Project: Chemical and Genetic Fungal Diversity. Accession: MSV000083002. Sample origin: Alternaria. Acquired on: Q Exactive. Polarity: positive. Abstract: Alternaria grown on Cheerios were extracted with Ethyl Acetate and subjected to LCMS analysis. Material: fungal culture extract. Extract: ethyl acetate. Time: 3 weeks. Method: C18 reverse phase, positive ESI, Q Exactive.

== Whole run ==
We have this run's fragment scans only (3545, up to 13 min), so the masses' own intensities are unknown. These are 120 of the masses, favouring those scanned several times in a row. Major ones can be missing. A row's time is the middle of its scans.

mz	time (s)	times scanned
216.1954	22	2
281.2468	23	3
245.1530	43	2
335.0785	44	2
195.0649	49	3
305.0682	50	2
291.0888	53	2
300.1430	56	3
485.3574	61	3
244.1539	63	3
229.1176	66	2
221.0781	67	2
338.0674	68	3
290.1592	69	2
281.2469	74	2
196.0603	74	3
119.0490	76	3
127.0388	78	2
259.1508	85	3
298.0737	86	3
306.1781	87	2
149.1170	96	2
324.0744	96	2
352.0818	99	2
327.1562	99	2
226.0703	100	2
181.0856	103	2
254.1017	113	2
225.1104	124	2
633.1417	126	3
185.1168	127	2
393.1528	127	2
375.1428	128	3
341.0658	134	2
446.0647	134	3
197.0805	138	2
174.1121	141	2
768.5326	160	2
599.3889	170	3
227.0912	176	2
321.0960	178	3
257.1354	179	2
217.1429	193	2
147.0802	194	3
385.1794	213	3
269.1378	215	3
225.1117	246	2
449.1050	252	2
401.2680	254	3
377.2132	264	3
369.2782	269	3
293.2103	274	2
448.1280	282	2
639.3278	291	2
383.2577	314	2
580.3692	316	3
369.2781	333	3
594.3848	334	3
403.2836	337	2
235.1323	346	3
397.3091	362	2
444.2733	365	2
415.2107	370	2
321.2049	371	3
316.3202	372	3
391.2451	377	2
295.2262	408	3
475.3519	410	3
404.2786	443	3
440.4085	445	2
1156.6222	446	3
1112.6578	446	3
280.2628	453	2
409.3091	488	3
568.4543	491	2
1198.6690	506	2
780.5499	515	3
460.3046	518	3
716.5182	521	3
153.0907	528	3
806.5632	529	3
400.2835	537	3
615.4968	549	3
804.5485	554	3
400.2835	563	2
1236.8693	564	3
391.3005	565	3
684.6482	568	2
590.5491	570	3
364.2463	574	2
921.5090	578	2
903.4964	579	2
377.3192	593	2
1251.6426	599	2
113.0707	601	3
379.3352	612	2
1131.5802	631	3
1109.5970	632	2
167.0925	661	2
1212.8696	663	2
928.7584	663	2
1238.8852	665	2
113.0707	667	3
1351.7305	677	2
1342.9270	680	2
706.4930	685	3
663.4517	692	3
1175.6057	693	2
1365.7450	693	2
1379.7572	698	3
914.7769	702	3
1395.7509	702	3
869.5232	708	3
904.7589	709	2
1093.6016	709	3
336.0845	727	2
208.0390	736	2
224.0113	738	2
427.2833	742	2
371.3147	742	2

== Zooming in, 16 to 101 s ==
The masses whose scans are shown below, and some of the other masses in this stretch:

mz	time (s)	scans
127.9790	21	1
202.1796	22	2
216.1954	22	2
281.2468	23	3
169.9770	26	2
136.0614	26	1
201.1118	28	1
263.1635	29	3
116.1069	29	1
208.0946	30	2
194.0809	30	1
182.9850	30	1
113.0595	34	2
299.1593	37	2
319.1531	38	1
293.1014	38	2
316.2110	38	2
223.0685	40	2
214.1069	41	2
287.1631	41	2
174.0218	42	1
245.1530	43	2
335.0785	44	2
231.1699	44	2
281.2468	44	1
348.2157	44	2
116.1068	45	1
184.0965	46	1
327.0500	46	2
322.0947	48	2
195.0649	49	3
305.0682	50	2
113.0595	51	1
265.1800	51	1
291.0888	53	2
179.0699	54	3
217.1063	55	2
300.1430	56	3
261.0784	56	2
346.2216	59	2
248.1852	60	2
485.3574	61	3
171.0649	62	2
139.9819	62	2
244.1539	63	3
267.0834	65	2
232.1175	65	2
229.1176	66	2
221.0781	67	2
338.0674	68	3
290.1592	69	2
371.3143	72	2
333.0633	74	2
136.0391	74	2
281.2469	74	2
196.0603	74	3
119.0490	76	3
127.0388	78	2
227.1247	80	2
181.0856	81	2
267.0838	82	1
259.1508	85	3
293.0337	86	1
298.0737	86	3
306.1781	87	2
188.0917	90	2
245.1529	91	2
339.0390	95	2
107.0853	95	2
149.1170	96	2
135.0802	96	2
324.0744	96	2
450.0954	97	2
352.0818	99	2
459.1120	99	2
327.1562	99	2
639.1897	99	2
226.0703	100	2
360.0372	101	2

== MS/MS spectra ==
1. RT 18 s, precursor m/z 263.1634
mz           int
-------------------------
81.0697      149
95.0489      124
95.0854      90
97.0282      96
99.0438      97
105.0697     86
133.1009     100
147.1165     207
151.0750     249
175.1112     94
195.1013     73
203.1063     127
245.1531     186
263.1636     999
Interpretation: The ion is C16H23O3+. (p = 1.00).
Fragment ions: 263.1636 precursor | 245.1531 C16H21O2+ loss of H2O | 203.1063 C13H15O2+ loss of C3H8O | 195.1013 C11H15O3+ loss of C5H8 | 175.1112 C12H15O+ loss of C4H8O2 | 151.0750 C9H11O2+ | 147.1165 C11H15+ | 133.1009 C10H13+ | 105.0697 C8H9+ | 99.0438 C5H7O2+ | 97.0282 C5H5O2+ | 95.0854 C7H11+ | 95.0489 C6H7O+ | 81.0697 C6H9+
Chance of each structure for C16H24O4 [M+H-H2O]+: CC1CCCC=CC2CC(O)CC2C(O)C=CC(=O)O1 (28%) | something else (72%)

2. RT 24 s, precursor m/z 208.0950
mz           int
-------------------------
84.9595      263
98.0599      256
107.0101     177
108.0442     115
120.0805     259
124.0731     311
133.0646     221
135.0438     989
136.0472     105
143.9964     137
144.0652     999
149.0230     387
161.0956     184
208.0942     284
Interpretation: Tentative composition C9H15NNaO3+. The call may need more than this one scan. (p = 0.64).
Fragment ions: 208.0942 precursor | 144.0652 C6H10NO3+ loss of C3H5Na | 135.0438 C8H7O2+ | 133.0646 C9H9O+ | 124.0731 C5H11NNaO+ loss of C4H4O2 | 120.0805 C8H10N+ | 108.0442 C6H6NO+ | 107.0101 C4H4NaO2+ | 98.0599 C5H8NO+

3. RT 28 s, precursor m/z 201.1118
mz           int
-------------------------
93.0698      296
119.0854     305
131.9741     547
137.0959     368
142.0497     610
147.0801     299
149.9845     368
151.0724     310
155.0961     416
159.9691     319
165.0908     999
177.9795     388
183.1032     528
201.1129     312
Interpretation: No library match. No confident formula. Losses from the precursor: 2 H2O to 165.0908, 3 H2O to 147.0801, CH2O2 + H2O to 137.0959. Low-mass fragments fit 142.0497 C6H8NO3+, 137.0959 C9H13O+, 93.0698 C7H9+.

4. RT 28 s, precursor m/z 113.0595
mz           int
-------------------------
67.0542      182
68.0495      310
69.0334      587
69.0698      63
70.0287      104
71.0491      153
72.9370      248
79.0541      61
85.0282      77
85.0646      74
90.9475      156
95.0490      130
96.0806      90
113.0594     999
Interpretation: The ion is C6H9O2+. Possibly formed in the source. (p = 1.00).
Fragment ions: 113.0594 precursor | 95.0490 C6H7O+ loss of H2O | 85.0646 C5H9O+ loss of CO | 85.0282 C4H5O2+ loss of C2H4 | 71.0491 C4H7O+ loss of C2H2O | 69.0698 C5H9+ loss of CO2 | 69.0334 C4H5O+ loss of C2H4O | 67.0542 C5H7+ loss of CH2O2

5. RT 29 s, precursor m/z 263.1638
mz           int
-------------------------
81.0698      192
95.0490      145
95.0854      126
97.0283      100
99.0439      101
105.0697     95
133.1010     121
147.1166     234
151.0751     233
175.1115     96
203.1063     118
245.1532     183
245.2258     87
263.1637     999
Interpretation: The ion is C16H23O3+. (p = 1.00).
Fragment ions: 263.1637 precursor | 245.1532 C16H21O2+ loss of H2O | 203.1063 C13H15O2+ loss of C3H8O | 175.1115 C12H15O+ loss of C4H8O2 | 151.0751 C9H11O2+ | 147.1166 C11H15+ | 133.1010 C10H13+ | 105.0697 C8H9+ | 99.0439 C5H7O2+ | 97.0283 C5H5O2+ | 95.0854 C7H11+ | 95.0490 C6H7O+ | 81.0698 C6H9+
Chance of each structure for C16H24O4 [M+H-H2O]+: CC1CCCC=CC2CC(O)CC2C(O)C=CC(=O)O1 (28%) | something else (72%)

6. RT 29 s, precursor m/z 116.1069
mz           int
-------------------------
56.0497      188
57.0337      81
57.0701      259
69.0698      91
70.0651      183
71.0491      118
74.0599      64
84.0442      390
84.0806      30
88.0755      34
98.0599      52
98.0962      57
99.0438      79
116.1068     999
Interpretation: The ion is C6H14NO+. Possibly formed in the source. (p = 1.00).
Fragment ions: 116.1068 precursor | 98.0962 C6H12N+ loss of H2O | 88.0755 C4H10NO+ loss of C2H4 | 84.0806 C5H10N+ loss of CH4O | 74.0599 C3H8NO+ loss of C3H6 | 71.0491 C4H7O+ loss of C2H7N | 70.0651 C4H8N+ loss of C2H6O | 69.0698 C5H9+ loss of CH5NO | 57.0701 C4H9+ loss of C2H5NO | 57.0337 C3H5O+ loss of C3H9N | 56.0497 C3H6N+ loss of C3H8O

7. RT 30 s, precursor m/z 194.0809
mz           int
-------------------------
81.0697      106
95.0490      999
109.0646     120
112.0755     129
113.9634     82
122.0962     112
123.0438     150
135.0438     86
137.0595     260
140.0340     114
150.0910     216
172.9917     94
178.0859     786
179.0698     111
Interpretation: The ion is C10H12NO3+. This scan alone may not settle the call. (p = 0.95).
Fragment ions: 150.0910 C9H12NO+ loss of CO2 | 140.0340 C6H6NO3+ loss of C4H6 | 137.0595 C8H9O2+ loss of C2H3NO | 135.0438 C8H7O2+ loss of C2H5NO | 123.0438 C7H7O2+ loss of C3H5NO | 122.0962 C8H12N+ loss of C2O3 | 112.0755 C6H10NO+ loss of C4H2O2 | 109.0646 C7H9O+ loss of C3H3NO2 | 95.0490 C6H7O+ loss of C4H5NO2 | 81.0697 C6H9+

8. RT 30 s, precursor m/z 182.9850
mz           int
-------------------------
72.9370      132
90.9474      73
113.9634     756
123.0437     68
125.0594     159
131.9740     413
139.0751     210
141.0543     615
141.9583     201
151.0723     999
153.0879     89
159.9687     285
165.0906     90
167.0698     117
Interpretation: Probably not a sample metabolite as such: iron adduct ion, FeC5H7N2O2+. (p = 0.52)

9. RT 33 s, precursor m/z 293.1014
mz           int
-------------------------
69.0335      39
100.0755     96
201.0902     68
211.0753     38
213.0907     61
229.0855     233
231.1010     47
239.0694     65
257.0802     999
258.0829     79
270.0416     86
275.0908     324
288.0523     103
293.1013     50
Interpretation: Formula C15H16O6, ion [M+H]+. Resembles Altenuene (COc1cc(O)c2c(c1)C1=CC(O)C(O)CC1(C)OC2=O) but not peak for peak; possibly an isomer.
Fragment ions: 293.1013 precursor | 275.0908 C15H15O5+ loss of H2O | 257.0802 C15H13O4+ loss of 2 H2O | 239.0694 C15H11O3+ loss of 3 H2O | 231.1010 C14H15O3+ loss of CH2O3 | 229.0855 C14H13O3+ loss of CH2O2 + H2O | 213.0907 C14H13O2+ loss of CH4O4 | 211.0753 C14H11O2+ | 201.0902 C13H13O2+ loss of C2H4O4 | 69.0335 C4H5O+

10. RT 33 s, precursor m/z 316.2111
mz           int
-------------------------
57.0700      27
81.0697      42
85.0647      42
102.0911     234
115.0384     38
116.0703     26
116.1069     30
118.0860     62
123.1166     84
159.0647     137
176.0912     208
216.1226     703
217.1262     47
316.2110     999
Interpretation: [M+H]+ of C16H29NO5; best candidate, uncertain: COC(=O)CCC(=O)OCCN1C(C)(C)CC(O)CC1(C)C. (p = 0.63).
Fragment ions: 316.2110 precursor | 216.1226 C10H18NO4+ | 176.0912 C7H14NO4+ | 159.0647 C7H11O4+ | 123.1166 C9H15+ | 118.0860 C5H12NO2+ | 116.1069 C6H14NO+ | 115.0384 C5H7O3+ | 102.0911 C5H12NO+ | 85.0647 C5H9O+ | 81.0697 C6H9+
Chance of each structure for C16H29NO5 [M+H]+: COC(=O)CCC(=O)OCCN1C(C)(C)CC(O)CC1(C)C (63%) | C=C(CC(=O)OC)OOCCN1C(C)(C)CC(O)CC1(C)C (6%) | COC(=O)CCC(=O)OCCN1C(C)(C)CCC(O)C1(C)C (3%) | something else (28%)

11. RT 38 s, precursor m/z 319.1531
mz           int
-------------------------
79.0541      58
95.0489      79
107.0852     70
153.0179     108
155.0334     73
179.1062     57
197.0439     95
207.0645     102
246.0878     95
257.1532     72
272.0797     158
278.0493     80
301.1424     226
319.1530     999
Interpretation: C18H23O5+; most likely C18H22O5 as [M+H]+. No structure assigned. (p = 0.92).
Fragment ions: 319.1530 precursor | 301.1424 C18H21O4+ loss of H2O | 257.1532 C17H21O2+ loss of CH2O3 | 246.0878 C14H14O4+• | 207.0645 C11H11O4+ | 197.0439 C9H9O5+ | 179.1062 C11H15O2+ | 155.0334 C7H7O4+ | 153.0179 C7H5O4+ | 107.0852 C8H11+ | 95.0489 C6H7O+ | 79.0541 C6H7+

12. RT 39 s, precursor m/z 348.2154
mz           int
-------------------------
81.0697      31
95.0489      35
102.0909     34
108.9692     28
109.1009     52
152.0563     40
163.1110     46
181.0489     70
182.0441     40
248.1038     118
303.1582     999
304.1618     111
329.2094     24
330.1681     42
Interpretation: The ion is C20H30NO4+. (p = 0.96).
Fragment ions: 303.1582 C18H23O4+ loss of C2H7N | 248.1038 C14H16O4+• | 182.0441 C8H8NO4+ | 181.0489 C9H9O4+ | 163.1110 C11H15O+ | 109.1009 C8H13+

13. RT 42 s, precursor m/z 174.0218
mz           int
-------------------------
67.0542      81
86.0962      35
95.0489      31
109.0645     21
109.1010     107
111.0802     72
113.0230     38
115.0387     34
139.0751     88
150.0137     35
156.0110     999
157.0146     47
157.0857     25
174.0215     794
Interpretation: C6H8NO3S+; most likely C6H7NO3S as [M+H]+. No structure assigned. (p = 0.93).
Fragment ions: 174.0215 precursor | 156.0110 C6H6NO2S+ loss of H2O | 67.0542 C5H7+

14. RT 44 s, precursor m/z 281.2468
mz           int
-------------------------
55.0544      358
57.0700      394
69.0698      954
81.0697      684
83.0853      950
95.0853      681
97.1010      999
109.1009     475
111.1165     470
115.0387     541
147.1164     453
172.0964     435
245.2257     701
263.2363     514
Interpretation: The ion is C18H33O2+. (p = 1.00).
Fragment ions: 263.2363 C18H31O+ loss of H2O | 245.2257 C18H29+ loss of 2 H2O | 147.1164 C11H15+ | 111.1165 C8H15+ | 109.1009 C8H13+ | 97.1010 C7H13+ | 95.0853 C7H11+ | 83.0853 C6H11+ | 81.0697 C6H9+ | 69.0698 C5H9+ | 57.0700 C4H9+ | 55.0544 C4H7+

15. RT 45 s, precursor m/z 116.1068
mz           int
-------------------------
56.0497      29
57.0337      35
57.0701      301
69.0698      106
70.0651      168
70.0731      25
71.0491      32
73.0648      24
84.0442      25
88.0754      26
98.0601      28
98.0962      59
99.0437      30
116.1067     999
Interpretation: The ion is C6H14NO+. (p = 1.00).
Fragment ions: 116.1067 precursor | 98.0962 C6H12N+ loss of H2O | 88.0754 C4H10NO+ loss of C2H4 | 73.0648 C4H9O+ loss of C2H5N | 71.0491 C4H7O+ loss of C2H7N | 70.0651 C4H8N+ loss of C2H6O | 69.0698 C5H9+ loss of CH5NO | 57.0701 C4H9+ loss of C2H5NO | 57.0337 C3H5O+ loss of C3H9N | 56.0497 C3H6N+ loss of C3H8O

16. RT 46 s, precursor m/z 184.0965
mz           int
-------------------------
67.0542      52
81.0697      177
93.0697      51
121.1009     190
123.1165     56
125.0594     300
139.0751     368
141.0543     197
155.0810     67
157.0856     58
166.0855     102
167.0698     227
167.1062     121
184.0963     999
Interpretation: C9H14NO3+; most likely C9H13NO3 as [M+H]+. No structure assigned. (p = 0.92).
Fragment ions: 184.0963 precursor | 167.0698 C9H11O3+ loss of NH3 | 166.0855 C9H12NO2+ loss of H2O | 157.0856 C8H13O3+ loss of HCN | 141.0543 C7H9O3+ loss of C2H5N | 139.0751 C8H11O2+ loss of CH3NO | 125.0594 C7H9O2+ loss of C2H5NO | 93.0697 C7H9+ loss of C2H5NO3 | 81.0697 C6H9+ | 67.0542 C5H7+
Chance of each structure for C9H13NO3 [M+H]+: 3-Aipta, CC(=O)C1=C(O)C(C(C)C)NC1=O (20%) | something else (80%)

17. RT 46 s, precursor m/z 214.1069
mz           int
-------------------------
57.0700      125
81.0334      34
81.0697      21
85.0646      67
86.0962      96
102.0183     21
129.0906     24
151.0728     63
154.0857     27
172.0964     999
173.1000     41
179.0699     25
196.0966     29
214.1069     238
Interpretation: The ion is C10H16NO4+. (p = 1.00).
Fragment ions: 214.1069 precursor | 172.0964 C8H14NO3+ loss of C2H2O | 86.0962 C5H12N+ | 85.0646 C5H9O+ | 57.0700 C4H9+

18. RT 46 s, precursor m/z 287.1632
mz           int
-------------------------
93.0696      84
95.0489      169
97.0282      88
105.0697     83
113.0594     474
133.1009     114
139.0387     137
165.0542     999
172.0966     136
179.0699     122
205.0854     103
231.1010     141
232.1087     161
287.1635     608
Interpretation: The ion is C18H23O3+. (p = 0.99).
Fragment ions: 287.1635 precursor | 232.1087 C14H16O3+• | 231.1010 C14H15O3+ loss of C4H8 | 205.0854 C12H13O3+ loss of C6H10 | 179.0699 C10H11O3+ | 165.0542 C9H9O3+ | 139.0387 C7H7O3+ | 133.1009 C10H13+ | 113.0594 C6H9O2+ | 105.0697 C8H9+ | 97.0282 C5H5O2+ | 95.0489 C6H7O+ | 93.0696 C7H9+
Chance of each structure: COc1cc(C2C(C)C=CC3CC=CCC32)oc(=O)c1C as [M+H]+ (in silico) (7%) | prosolanapyrone II, CC=CC=CCCCCC=Cc1cc(OC)c(CO)c(=O)o1 as [M+H-H2O]+ (5%) | something else (88%)

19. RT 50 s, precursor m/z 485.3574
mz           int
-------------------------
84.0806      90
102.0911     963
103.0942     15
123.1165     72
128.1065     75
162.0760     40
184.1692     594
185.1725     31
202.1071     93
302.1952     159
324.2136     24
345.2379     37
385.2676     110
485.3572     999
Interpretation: C26H49N2O6+; most likely C26H48N2O6 as [M+H]+. No structure assigned. (p = 0.98).
Fragment ions: 485.3572 precursor | 385.2676 C20H37N2O5+ | 302.1952 C15H28NO5+ | 202.1071 C9H16NO4+ | 184.1692 C11H22NO+ | 162.0760 C6H12NO4+ | 128.1065 C7H14NO+ | 123.1165 C9H15+ | 102.0911 C5H12NO+ | 84.0806 C5H10N+
Chance of each structure for C26H48N2O6 [M+H]+: CC1(C)CC(OC(=O)CCC(=O)OC2CC(C)(C)N(CCO)C(C)(C)C2)CC(C)(C)N1CCO (49%) | CCON1C(C)(C)CC(OC(=O)CCC(=O)OC2CC(C)(C)N(OCC)C(C)(C)C2)CC1(C)C (5%) | something else (46%)

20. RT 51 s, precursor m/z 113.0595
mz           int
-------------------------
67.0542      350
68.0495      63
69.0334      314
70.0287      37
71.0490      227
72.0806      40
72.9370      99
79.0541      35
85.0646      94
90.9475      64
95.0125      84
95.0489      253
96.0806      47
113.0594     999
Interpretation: The ion is C6H9O2+. (p = 1.00).
Fragment ions: 113.0594 precursor | 95.0489 C6H7O+ loss of H2O | 85.0646 C5H9O+ loss of CO | 71.0490 C4H7O+ loss of C2H2O | 69.0334 C4H5O+ loss of C2H4O | 67.0542 C5H7+ loss of CH2O2
Chance of each structure for C6H10O3 [M+H-H2O]+: (Hydroxyethyl)methacrylate, C=C(C)C(=O)OCCO (14%) | something else (86%)

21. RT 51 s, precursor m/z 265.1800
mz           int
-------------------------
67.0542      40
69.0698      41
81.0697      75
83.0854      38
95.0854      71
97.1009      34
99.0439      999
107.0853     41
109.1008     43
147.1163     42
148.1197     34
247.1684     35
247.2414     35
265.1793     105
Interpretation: Tentative composition C16H25O3+. (p = 0.78).
Fragment ions: 265.1793 precursor | 147.1163 C11H15+ | 109.1008 C8H13+ | 107.0853 C8H11+ | 99.0439 C5H7O2+ | 95.0854 C7H11+ | 81.0697 C6H9+ | 69.0698 C5H9+ | 67.0542 C5H7+

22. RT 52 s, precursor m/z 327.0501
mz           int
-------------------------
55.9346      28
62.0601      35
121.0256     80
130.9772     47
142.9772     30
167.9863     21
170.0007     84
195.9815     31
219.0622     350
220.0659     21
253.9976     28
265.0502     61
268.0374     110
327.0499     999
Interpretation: C12H16NaO7S+; most likely C12H16O7S as [M+Na]+. No structure assigned. (p = 0.93).
Fragment ions: 327.0499 precursor | 268.0374 C10H13NaO5S+• | 265.0502 C11H14NaO4S+ loss of CH2O3 | 219.0622 C10H12NaO4+ | 142.9772 C3H4NaO3S+ | 130.9772 C2H4NaO3S+ | 121.0256 C5H6NaO2+

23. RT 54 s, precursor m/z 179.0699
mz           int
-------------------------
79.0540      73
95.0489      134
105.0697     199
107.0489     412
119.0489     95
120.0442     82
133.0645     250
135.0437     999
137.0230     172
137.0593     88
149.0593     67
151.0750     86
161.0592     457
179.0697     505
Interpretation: The ion is C10H11O3+. (p = 1.00).
Fragment ions: 179.0697 precursor | 161.0592 C10H9O2+ loss of H2O | 151.0750 C9H11O2+ loss of CO | 149.0593 C9H9O2+ loss of CH2O | 137.0593 C8H9O2+ loss of C2H2O | 137.0230 C7H5O3+ loss of C3H6 | 135.0437 C8H7O2+ loss of C2H4O | 133.0645 C9H9O+ loss of CH2O2 | 119.0489 C8H7O+ loss of C2H4O2 | 107.0489 C7H7O+ loss of C3H4O2 | 105.0697 C8H9+ loss of C2H2O3 | 95.0489 C6H7O+ loss of C4H4O2 | 79.0540 C6H7+

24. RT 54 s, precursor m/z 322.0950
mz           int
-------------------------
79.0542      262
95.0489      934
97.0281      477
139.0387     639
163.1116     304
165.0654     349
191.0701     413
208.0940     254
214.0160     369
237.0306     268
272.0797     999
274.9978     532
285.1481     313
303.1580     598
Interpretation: Appears at about the same time as scan 22, and the two masses fit one molecule, C12H16O7S, as [M+Na]+ there and [M+NH4]+ here. That would make the ion C12H20NO7S+.
Fragment ions: 272.0797 C8H18NO7S+ loss of C4H2 | 191.0701 C11H11O3+ | 163.1116 C11H15O+ | 139.0387 C7H7O3+ | 97.0281 C5H5O2+ | 95.0489 C6H7O+ | 79.0542 C6H7+

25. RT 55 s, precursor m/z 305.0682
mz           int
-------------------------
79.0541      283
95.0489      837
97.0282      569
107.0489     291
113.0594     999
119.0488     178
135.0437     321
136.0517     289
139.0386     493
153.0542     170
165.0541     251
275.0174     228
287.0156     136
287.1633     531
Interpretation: Appears at about the same time as scan 22, and together they fit one molecule, C12H16O7S, as [M+Na]+ there and [M+H]+ here. So this ion is probably C12H17O7S+.
Fragment ions: 165.0541 C9H9O3+ | 153.0542 C8H9O3+ | 139.0386 C7H7O3+ | 136.0517 C8H8O2+• | 135.0437 C8H7O2+ | 119.0488 C8H7O+ | 113.0594 C6H9O2+ | 107.0489 C7H7O+ | 97.0282 C5H5O2+ | 95.0489 C6H7O+ | 79.0541 C6H7+

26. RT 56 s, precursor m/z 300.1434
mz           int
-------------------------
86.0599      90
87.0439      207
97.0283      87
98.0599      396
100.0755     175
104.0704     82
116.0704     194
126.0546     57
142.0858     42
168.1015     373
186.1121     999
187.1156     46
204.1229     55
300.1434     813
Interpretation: The ion is C14H22NO6+. (p = 0.93).
Fragment ions: 300.1434 precursor | 204.1229 C9H18NO4+ loss of C5H4O2 | 186.1121 C9H16NO3+ | 168.1015 C9H14NO2+ | 142.0858 C7H12NO2+ | 126.0546 C6H8NO2+ | 116.0704 C5H10NO2+ | 104.0704 C4H10NO2+ | 100.0755 C5H10NO+ | 98.0599 C5H8NO+ | 97.0283 C5H5O2+ | 87.0439 C4H7O2+ | 86.0599 C4H8NO+

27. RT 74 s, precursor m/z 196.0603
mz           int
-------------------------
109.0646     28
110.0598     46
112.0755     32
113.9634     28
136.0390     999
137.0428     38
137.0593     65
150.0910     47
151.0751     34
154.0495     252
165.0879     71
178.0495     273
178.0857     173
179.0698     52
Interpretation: Level 3: C9H9NO4 | [M+H]+ | N-Acetyl Mesalazine or isomer | CC(=O)Nc1ccc(O)c(C(=O)O)c1.
Fragment ions: 178.0495 C9H8NO3+ loss of H2O | 154.0495 C7H8NO3+ loss of C2H2O | 136.0390 C7H6NO2+ loss of C2H4O2

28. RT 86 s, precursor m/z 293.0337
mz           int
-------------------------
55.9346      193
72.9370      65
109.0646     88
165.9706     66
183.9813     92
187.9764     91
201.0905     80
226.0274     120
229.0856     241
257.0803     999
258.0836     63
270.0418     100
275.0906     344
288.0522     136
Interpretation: Probably not a sample metabolite as such: calcium adduct ion, CaC9H16NO5Cl+. (p = 0.57)

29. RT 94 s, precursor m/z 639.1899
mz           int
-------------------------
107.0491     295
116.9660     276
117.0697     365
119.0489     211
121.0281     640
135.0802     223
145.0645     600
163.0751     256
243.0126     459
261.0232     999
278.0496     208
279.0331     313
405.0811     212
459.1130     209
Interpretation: Formula C29H34O16 ([M+H]+), rings plus double bonds: 13. No structure assigned.
Fragment ions: 459.1130 C19H23O13+ | 405.0811 C19H17O10+ | 279.0331 C9H11O10+ | 261.0232 C9H9O9+ | 243.0126 C9H7O8+ | 163.0751 C10H11O2+ | 145.0645 C10H9O+ | 135.0802 C9H11O+ | 121.0281 C7H5O2+ | 119.0489 C8H7O+ | 117.0697 C9H9+ | 107.0491 C7H7O+

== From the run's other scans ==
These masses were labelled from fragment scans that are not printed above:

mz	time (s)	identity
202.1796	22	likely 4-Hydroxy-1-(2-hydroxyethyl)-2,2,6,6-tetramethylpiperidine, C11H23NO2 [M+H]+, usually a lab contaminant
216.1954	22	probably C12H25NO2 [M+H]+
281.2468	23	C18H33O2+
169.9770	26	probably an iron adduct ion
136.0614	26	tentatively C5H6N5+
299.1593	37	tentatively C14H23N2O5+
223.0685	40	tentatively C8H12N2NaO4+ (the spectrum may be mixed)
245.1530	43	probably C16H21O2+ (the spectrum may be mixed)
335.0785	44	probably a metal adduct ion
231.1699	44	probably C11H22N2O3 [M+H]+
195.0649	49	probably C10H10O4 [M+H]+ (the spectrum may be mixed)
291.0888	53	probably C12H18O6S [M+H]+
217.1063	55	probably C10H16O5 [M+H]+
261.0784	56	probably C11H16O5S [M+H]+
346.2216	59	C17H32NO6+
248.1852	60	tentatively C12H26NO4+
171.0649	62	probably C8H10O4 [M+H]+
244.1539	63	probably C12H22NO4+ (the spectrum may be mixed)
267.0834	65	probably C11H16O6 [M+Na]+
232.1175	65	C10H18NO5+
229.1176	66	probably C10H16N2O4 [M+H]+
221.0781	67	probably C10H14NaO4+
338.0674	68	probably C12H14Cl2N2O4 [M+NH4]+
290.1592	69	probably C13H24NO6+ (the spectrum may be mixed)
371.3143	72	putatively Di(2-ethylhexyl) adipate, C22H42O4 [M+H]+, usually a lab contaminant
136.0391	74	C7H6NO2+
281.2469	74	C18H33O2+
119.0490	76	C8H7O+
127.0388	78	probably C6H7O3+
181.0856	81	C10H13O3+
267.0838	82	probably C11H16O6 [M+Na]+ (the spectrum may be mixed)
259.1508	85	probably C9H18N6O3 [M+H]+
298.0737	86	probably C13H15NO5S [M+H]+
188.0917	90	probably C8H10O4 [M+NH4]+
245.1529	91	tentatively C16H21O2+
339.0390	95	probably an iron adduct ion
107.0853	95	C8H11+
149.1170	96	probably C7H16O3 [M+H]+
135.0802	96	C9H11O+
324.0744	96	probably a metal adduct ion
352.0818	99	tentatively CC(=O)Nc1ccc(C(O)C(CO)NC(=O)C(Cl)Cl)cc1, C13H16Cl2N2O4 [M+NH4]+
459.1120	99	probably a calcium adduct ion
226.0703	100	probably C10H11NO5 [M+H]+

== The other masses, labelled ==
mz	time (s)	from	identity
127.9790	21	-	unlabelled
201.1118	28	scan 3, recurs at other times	unlabelled (perhaps background, or a peak's tail)
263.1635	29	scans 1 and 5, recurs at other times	C16H23O3+ (perhaps background, or a peak's tail)
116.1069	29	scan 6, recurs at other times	C6H14NO+ (perhaps background, or a peak's tail)
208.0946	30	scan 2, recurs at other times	tentatively C9H15NNaO3+ (perhaps background, or a peak's tail)
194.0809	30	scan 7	probably C10H12NO3+
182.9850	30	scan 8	probably an iron adduct ion
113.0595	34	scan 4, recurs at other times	C6H9O2+ (perhaps background, or a peak's tail)
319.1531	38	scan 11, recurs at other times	probably C18H22O5 [M+H]+ (perhaps background, or a peak's tail)
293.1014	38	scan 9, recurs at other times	tentatively Altenuene or an isomer, C15H16O6 [M+H]+ (perhaps background, or a peak's tail)
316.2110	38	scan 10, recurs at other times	tentatively COC(=O)CCC(=O)OCCN1C(C)(C)CC(O)CC1(C)C, C16H29NO5 [M+H]+, usually a lab contaminant (perhaps background, or a peak's tail)
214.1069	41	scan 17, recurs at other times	C10H16NO4+ (perhaps background, or a peak's tail)
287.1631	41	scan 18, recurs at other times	C18H23O3+ (perhaps background, or a peak's tail)
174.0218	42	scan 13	probably C6H7NO3S [M+H]+
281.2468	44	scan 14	C18H33O2+
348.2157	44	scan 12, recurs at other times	C20H30NO4+ (perhaps background, or a peak's tail)
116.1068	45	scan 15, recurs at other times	C6H14NO+ (perhaps background, or a peak's tail)
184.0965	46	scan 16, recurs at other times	probably C9H13NO3 [M+H]+ (perhaps background, or a peak's tail)
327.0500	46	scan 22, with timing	probably [M+Na]+ of the molecule that gives 305.0682 (C12H16O7S)
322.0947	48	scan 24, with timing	probably [M+NH4]+ of the molecule that gives 305.0682 (C12H16O7S)
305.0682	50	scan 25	probably C12H16O7S [M+H]+
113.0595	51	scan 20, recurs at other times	C6H9O2+ (perhaps background, or a peak's tail)
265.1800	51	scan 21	tentatively C16H25O3+
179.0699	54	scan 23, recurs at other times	C10H11O3+ (perhaps background, or a peak's tail)
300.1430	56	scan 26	C14H22NO6+
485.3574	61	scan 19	probably C26H48N2O6 [M+H]+
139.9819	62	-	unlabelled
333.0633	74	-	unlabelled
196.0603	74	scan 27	tentatively N-Acetyl Mesalazine or an isomer, C9H9NO4 [M+H]+
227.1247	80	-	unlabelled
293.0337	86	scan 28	probably a calcium adduct ion
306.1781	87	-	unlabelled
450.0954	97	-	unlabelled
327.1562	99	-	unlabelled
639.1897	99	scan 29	probably C29H34O16 [M+H]+
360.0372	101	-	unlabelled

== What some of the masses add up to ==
- At 50 s, 3 masses probably come from one molecule, C12H16O7S: 305.0682 [M+H]+, 327.0500 [M+Na]+ and 322.0947 [M+NH4]+.